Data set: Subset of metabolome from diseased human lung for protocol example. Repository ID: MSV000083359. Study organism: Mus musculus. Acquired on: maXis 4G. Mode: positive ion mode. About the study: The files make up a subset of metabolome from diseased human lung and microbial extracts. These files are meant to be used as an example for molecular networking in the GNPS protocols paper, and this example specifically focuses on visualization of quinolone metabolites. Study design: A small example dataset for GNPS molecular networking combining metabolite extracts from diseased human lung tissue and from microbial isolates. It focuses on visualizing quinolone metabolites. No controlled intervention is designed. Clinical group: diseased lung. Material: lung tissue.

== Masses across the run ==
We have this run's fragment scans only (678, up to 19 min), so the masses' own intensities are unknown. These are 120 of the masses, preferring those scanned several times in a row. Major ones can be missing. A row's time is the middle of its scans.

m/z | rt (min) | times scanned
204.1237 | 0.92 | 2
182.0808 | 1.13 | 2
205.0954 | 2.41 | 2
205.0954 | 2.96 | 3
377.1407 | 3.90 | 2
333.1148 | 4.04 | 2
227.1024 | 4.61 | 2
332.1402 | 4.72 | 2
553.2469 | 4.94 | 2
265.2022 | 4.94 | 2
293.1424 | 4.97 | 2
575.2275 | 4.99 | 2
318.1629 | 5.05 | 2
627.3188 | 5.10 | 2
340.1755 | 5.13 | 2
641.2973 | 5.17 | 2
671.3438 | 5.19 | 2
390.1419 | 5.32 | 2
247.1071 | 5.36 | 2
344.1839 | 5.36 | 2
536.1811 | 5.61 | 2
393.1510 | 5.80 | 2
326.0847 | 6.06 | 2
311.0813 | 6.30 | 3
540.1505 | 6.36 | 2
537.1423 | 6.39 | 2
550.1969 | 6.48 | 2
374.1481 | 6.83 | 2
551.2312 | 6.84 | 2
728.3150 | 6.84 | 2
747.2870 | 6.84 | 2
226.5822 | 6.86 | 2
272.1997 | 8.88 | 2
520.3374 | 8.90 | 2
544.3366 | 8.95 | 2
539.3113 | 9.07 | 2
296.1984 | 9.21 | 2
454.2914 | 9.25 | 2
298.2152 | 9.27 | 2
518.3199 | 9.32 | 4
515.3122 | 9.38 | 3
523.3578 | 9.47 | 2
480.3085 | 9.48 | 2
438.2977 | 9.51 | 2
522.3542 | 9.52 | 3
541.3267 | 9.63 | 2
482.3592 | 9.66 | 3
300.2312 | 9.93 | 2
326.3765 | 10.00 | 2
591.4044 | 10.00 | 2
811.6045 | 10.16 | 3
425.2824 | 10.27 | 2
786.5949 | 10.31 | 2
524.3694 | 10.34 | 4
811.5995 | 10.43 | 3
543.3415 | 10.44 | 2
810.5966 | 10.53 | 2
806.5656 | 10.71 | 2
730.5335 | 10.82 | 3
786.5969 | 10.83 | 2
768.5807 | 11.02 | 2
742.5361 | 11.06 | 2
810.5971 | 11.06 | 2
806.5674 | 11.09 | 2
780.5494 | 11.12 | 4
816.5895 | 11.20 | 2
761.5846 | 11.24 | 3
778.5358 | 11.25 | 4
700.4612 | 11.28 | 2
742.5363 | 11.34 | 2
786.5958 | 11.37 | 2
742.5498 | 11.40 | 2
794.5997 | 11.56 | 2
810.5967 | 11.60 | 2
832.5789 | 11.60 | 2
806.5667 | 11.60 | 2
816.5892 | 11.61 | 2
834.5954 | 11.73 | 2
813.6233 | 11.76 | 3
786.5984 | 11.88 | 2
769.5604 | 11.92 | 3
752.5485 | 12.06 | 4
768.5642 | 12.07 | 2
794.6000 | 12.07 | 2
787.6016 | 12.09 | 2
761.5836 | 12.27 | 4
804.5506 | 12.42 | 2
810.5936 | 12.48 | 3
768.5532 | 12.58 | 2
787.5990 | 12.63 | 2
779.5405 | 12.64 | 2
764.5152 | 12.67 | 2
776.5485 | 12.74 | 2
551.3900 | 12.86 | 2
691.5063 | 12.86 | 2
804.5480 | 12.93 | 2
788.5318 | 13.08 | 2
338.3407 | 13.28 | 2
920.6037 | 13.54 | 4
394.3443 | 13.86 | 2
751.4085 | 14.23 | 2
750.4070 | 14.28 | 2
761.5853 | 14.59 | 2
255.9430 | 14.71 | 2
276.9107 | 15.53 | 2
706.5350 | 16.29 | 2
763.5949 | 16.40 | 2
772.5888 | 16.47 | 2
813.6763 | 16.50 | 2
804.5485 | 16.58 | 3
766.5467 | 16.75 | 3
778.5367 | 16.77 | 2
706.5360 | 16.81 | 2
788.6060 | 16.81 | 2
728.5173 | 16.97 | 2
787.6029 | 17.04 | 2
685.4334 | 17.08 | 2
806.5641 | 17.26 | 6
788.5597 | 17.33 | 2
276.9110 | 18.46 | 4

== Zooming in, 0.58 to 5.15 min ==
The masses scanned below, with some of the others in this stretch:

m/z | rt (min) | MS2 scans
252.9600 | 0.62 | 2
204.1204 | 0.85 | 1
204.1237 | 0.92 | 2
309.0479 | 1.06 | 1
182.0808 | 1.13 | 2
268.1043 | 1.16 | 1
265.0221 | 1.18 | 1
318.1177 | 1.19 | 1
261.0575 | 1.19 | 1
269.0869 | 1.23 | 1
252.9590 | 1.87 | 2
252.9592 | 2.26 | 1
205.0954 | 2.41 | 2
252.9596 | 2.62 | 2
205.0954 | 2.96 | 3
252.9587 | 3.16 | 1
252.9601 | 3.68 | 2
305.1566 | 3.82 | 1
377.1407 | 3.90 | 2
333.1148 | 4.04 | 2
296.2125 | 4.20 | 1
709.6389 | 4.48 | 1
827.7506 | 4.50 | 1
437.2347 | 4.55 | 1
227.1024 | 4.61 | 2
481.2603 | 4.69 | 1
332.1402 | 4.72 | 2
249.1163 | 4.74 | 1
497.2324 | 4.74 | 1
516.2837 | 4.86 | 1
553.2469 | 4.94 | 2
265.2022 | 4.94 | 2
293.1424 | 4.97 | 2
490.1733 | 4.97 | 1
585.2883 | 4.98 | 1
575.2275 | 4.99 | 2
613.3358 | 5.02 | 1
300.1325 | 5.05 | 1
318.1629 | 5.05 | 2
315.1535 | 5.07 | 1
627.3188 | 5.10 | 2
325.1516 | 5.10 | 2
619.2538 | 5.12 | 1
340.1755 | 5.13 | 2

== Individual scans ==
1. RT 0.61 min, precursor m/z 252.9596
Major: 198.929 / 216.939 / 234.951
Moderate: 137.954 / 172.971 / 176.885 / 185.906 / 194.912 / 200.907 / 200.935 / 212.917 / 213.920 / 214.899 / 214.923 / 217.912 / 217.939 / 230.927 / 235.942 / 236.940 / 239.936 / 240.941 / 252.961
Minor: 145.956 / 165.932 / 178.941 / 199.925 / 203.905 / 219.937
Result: Likely inorganic or metal-containing ion. Confidence 0.80.

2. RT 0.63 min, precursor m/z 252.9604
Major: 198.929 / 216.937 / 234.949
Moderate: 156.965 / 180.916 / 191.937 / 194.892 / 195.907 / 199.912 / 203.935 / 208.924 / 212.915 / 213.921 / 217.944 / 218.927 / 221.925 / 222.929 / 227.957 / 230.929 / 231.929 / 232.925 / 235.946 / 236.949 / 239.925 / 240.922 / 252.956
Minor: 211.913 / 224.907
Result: Likely inorganic or metal-containing ion. A better scan would help confirm this. Confidence 0.78.

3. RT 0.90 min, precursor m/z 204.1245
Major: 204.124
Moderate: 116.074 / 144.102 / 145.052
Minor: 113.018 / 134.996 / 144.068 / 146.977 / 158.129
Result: Tentative composition C9H18NO4+.

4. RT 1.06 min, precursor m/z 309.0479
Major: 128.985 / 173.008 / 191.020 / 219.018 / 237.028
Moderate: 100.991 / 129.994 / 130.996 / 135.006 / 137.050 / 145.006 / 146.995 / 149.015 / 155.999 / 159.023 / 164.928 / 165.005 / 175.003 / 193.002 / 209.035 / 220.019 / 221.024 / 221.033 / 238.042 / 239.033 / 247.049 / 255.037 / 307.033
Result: Likely metal adduct ion. Confidence 0.73.

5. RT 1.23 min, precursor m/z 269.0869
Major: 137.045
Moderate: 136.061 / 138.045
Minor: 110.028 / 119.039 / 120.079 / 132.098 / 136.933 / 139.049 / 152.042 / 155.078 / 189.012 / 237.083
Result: Likely Inosine, O=c1nc[nH]c2c1ncn2C1OC(CO)C(O)C1O (C10H12N4O5, [M+H]+). Confidence 0.90.
Peak assignments: 137.045: C5H5N4O+ (*n1cnc2c(=O)nc[nH]c21) | 136.061: C4H10NO4+
Candidates for C10H12N4O5 [M+H]+, with the chance of each: Inosine, O=c1nc[nH]c2c1ncn2C1OC(CO)C(O)C1O, p=90% | not listed, p=10%

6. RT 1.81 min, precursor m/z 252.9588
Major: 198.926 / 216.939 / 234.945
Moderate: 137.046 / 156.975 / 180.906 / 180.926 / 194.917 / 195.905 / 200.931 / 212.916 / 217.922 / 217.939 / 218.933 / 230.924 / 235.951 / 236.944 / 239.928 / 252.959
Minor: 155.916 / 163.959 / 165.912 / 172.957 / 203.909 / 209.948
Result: Likely inorganic or metal-containing ion. Confidence 0.80.

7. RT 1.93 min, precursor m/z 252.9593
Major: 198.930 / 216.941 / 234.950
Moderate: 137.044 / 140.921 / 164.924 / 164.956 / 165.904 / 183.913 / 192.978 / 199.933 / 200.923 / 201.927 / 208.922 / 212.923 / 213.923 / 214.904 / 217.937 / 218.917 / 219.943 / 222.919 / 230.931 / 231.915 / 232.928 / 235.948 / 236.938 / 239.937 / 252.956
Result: Likely inorganic or metal-containing ion. A better scan would help confirm this. Confidence 0.78.

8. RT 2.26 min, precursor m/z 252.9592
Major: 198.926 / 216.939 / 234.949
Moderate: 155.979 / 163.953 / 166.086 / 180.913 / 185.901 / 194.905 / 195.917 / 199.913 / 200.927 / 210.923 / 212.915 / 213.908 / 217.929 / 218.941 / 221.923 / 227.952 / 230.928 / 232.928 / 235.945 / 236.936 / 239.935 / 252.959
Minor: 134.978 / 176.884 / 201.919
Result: Precursor loses H2O to 234.949, 2 H2O to 216.939, 3 H2O to 198.926. Formula candidates: C7H7Cl2N2O2S+, score 0.24; C9H6BrN2O2+, score 0.14.

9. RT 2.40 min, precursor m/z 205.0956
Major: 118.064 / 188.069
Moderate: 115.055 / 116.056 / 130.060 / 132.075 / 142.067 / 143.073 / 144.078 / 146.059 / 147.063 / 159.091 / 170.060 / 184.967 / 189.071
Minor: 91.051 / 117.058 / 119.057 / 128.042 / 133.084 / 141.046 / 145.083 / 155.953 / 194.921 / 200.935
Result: C11H13N2O2+; most likely C11H12N2O2 as [M+H]+. No structure assigned. Confidence 0.96.
Peak assignments: 188.069: C11H10NO2+ (NH3 lost) | 170.060: C11H8NO+ (H2O + NH3 lost) | 159.091: C10H11N2+ (CH2O2 lost) | 146.059: C9H8NO+ (C2H5NO lost) | 142.067: C10H8N+ (CH5NO2 lost) | 118.064: C8H8N+ (C3H5NO2 lost) | 115.055: C9H7+ (C2H6N2O2 lost)

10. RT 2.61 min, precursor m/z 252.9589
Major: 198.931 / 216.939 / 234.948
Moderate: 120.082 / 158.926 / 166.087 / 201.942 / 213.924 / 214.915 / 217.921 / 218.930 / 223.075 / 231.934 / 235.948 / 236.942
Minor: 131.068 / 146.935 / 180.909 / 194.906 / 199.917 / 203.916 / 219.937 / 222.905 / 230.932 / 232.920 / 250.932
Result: Likely inorganic or metal-containing ion. Confidence 0.80.

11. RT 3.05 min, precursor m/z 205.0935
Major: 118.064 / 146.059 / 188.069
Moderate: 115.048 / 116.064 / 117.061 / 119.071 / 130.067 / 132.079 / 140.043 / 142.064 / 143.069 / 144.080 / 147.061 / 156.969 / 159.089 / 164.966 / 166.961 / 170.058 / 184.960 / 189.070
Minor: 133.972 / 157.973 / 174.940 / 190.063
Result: [M+H]+ of C11H12N2O2: Tryptophan, NC(Cc1c[nH]c2ccccc12)C(=O)O, or an isomer much like it. Confidence 0.91. Class: Indoles and derivatives.
Peak assignments: 188.069: C11H10NO2+ (NH3 lost) | 170.058: C11H8NO+ (H2O + NH3 lost) | 146.059: C9H8NO+ (C2H5NO lost) | 144.080: C10H10N+ (CH3NO2 lost) | 142.064: C10H8N+ (CH5NO2 lost) | 132.079: C9H10N+ (C2H3NO2 lost) | 118.064: C8H8N+ (C3H5NO2 lost)
Candidates for C11H12N2O2 [M+H]+, with the chance of each: Tryptophan, NC(Cc1c[nH]c2ccccc12)C(=O)O, p=45% | not listed, p=55%

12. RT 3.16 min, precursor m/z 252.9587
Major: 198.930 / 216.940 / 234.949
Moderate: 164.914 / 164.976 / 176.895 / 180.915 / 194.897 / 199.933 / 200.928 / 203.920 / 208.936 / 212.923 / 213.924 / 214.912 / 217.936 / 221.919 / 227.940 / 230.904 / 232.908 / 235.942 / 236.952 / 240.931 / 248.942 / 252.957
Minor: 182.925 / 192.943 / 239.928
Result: Likely inorganic or metal-containing ion. Confidence 0.80.

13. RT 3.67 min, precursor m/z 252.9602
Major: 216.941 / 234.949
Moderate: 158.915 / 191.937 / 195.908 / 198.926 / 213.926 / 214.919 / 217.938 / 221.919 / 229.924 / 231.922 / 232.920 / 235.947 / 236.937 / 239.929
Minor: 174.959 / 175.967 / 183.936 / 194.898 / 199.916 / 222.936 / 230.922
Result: Likely inorganic or metal-containing ion. Confidence 0.80.

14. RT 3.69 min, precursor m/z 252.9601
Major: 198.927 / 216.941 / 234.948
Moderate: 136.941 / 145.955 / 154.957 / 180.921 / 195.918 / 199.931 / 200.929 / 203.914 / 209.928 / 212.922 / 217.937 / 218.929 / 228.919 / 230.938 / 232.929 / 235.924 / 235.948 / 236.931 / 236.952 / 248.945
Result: Likely inorganic or metal-containing ion. Confidence 0.80.

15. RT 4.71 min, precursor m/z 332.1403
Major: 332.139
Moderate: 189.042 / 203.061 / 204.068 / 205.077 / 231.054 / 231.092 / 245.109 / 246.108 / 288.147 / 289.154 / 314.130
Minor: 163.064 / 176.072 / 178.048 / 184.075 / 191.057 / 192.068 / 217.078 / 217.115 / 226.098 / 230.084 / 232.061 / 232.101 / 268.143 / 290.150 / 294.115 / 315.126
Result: C17H19FN3O3+; most likely C17H18FN3O3 as [M+H]+. No structure assigned. Confidence 0.97.
Peak assignments: 332.139: precursor | 314.130: C17H17FN3O2+ (H2O lost) | 288.147: C16H19FN3O+ (CO2 lost) | 231.054: C12H8FN2O2+ | 217.115: C13H14FN2+ | 217.078: C12H10FN2O+ | 178.048: C9H8NO3+

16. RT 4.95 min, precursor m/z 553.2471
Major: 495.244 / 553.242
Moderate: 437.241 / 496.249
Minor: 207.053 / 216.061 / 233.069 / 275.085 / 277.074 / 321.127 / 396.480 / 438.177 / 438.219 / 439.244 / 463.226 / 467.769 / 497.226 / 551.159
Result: Formula candidates: C28H43O7P2+, score 0.14.

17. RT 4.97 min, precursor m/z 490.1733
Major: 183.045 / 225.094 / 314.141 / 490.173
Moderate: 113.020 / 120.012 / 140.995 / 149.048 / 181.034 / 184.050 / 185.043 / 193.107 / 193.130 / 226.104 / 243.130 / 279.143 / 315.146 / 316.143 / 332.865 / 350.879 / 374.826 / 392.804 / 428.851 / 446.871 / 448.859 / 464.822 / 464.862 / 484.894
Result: Precursor loses C6H8O6 to 314.141. Formula candidates: C21H34NO8P2+, score 0.22; C16H34N3O10P2+, score 0.08.

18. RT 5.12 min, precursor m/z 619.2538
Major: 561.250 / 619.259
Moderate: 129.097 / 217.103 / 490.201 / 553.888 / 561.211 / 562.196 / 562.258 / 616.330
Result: Formula candidates: C35H39O10+, score 0.09.

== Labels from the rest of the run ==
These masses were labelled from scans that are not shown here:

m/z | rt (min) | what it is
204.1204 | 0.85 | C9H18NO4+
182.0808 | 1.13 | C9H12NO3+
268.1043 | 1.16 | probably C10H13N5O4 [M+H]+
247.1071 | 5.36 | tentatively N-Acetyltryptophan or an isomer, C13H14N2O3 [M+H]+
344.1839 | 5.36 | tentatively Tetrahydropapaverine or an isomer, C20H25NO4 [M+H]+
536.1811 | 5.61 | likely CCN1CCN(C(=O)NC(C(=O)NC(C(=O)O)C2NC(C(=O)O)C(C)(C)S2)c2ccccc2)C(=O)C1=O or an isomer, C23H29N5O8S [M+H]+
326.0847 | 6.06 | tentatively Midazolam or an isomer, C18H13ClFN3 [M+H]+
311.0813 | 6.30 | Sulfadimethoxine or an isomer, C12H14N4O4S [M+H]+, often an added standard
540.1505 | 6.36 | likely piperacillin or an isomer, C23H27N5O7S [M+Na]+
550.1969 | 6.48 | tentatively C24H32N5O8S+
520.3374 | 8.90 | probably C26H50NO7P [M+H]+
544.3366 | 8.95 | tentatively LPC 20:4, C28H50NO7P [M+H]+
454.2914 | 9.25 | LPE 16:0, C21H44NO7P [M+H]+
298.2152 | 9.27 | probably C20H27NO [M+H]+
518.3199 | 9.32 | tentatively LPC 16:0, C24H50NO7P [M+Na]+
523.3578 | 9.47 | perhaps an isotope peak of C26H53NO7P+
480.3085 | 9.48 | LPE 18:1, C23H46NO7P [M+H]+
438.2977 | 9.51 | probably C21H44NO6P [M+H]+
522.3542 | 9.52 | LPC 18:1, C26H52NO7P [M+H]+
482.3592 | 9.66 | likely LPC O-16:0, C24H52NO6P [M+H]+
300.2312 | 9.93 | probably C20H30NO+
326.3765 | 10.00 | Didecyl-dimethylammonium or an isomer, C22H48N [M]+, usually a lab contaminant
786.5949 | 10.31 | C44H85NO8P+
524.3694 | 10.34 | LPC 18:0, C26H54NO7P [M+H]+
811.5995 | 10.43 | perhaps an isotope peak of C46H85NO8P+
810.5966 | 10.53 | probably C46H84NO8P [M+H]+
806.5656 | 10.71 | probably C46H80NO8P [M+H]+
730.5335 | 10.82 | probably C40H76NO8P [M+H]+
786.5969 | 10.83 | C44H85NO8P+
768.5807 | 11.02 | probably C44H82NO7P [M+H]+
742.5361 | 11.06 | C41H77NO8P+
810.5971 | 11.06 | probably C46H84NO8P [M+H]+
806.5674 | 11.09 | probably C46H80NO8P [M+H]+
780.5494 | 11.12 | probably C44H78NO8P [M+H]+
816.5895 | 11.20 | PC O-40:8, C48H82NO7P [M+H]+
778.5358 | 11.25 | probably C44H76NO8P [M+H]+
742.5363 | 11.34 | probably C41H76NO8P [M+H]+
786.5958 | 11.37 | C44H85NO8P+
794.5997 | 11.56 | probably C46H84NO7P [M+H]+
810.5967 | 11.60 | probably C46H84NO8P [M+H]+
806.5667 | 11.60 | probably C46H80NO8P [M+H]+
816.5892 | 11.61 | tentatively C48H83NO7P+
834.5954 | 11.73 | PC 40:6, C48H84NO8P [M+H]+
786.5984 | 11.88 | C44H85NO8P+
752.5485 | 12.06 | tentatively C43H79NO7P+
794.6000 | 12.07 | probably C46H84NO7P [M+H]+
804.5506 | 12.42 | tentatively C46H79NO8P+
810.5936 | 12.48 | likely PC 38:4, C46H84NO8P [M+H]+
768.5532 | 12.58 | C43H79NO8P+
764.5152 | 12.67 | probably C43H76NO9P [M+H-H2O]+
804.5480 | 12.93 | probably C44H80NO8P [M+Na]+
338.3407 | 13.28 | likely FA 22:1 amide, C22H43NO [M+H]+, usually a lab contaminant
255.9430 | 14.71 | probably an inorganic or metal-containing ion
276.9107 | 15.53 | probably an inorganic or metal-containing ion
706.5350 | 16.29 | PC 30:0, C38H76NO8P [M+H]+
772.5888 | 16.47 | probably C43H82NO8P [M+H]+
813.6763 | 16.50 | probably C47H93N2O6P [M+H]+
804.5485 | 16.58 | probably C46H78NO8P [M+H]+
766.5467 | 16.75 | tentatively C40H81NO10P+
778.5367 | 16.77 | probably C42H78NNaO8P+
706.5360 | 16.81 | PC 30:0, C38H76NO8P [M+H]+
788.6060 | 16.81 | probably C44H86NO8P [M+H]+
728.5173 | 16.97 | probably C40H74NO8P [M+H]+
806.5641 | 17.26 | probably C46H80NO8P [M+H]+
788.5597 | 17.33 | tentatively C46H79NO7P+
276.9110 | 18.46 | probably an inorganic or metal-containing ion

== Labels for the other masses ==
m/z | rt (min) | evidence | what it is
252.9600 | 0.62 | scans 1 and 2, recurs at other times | probably an inorganic or metal-containing ion (perhaps background, or a peak's tail)
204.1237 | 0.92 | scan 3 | tentatively C9H18NO4+
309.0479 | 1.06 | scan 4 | probably a metal adduct ion
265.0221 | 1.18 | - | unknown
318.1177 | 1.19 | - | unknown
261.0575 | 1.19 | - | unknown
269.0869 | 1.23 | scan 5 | likely Inosine, C10H12N4O5 [M+H]+
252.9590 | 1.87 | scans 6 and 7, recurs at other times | probably an inorganic or metal-containing ion (perhaps background, or a peak's tail)
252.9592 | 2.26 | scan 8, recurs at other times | unknown (perhaps background, or a peak's tail)
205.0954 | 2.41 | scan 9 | probably C11H12N2O2 [M+H]+
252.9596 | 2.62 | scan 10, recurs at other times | probably an inorganic or metal-containing ion (perhaps background, or a peak's tail)
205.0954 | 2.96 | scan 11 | Tryptophan or an isomer, C11H12N2O2 [M+H]+
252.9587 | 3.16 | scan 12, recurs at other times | probably an inorganic or metal-containing ion (perhaps background, or a peak's tail)
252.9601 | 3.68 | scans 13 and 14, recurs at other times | probably an inorganic or metal-containing ion (perhaps background, or a peak's tail)
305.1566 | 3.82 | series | likely an ethoxylated polymer, one of a series 44.026 Da apart in neutral mass
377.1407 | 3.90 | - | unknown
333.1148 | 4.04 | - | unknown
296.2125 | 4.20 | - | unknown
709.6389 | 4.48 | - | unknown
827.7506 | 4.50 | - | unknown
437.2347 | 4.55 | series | likely an ethoxylated polymer, one of a series 44.026 Da apart in neutral mass
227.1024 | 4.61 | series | likely an ethoxylated polymer, one of a series 44.026 Da apart in neutral mass
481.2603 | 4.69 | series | likely an ethoxylated polymer, one of a series 44.026 Da apart in neutral mass
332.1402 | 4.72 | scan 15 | probably C17H18FN3O3 [M+H]+
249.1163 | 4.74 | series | likely an ethoxylated polymer, one of a series 44.026 Da apart in neutral mass
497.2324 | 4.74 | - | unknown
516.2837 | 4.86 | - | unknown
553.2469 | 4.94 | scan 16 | unknown
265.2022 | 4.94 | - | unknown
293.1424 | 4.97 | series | likely an ethoxylated polymer, one of a series 44.026 Da apart in neutral mass
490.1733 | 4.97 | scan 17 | unknown
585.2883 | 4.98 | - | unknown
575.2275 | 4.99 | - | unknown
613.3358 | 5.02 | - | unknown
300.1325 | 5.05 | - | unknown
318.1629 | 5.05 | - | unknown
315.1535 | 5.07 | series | likely an ethoxylated polymer, one of a series 44.026 Da apart in neutral mass
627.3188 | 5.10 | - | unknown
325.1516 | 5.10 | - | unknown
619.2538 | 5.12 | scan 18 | unknown
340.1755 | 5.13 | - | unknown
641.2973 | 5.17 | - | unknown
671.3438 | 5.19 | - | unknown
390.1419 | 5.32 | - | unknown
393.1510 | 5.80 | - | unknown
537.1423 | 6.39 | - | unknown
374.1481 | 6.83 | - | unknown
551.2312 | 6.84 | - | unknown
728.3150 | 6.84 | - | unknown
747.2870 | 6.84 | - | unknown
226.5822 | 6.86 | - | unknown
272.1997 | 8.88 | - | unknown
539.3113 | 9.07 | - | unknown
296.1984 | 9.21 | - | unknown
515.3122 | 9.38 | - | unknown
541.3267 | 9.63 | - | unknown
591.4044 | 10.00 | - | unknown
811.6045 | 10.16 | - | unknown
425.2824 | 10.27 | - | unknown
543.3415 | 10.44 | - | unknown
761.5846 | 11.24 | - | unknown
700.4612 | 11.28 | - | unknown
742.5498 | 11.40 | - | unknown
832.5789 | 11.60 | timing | probably [M+Na]+ of the molecule that gives 810.5967 (C46H84NO8P)
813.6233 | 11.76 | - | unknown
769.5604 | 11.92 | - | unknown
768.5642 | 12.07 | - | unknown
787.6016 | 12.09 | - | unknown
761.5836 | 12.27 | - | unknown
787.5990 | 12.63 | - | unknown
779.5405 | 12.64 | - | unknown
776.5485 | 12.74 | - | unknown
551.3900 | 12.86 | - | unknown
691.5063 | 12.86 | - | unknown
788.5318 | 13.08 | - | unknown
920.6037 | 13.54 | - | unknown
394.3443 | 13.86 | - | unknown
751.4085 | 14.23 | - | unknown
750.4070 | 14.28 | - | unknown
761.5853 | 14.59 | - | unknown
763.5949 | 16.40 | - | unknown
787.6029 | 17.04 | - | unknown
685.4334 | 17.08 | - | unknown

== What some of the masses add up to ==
- At 11.60 min, 2 masses probably come from one molecule, C46H84NO8P: 810.5967 [M+H]+ and 832.5789 [M+Na]+.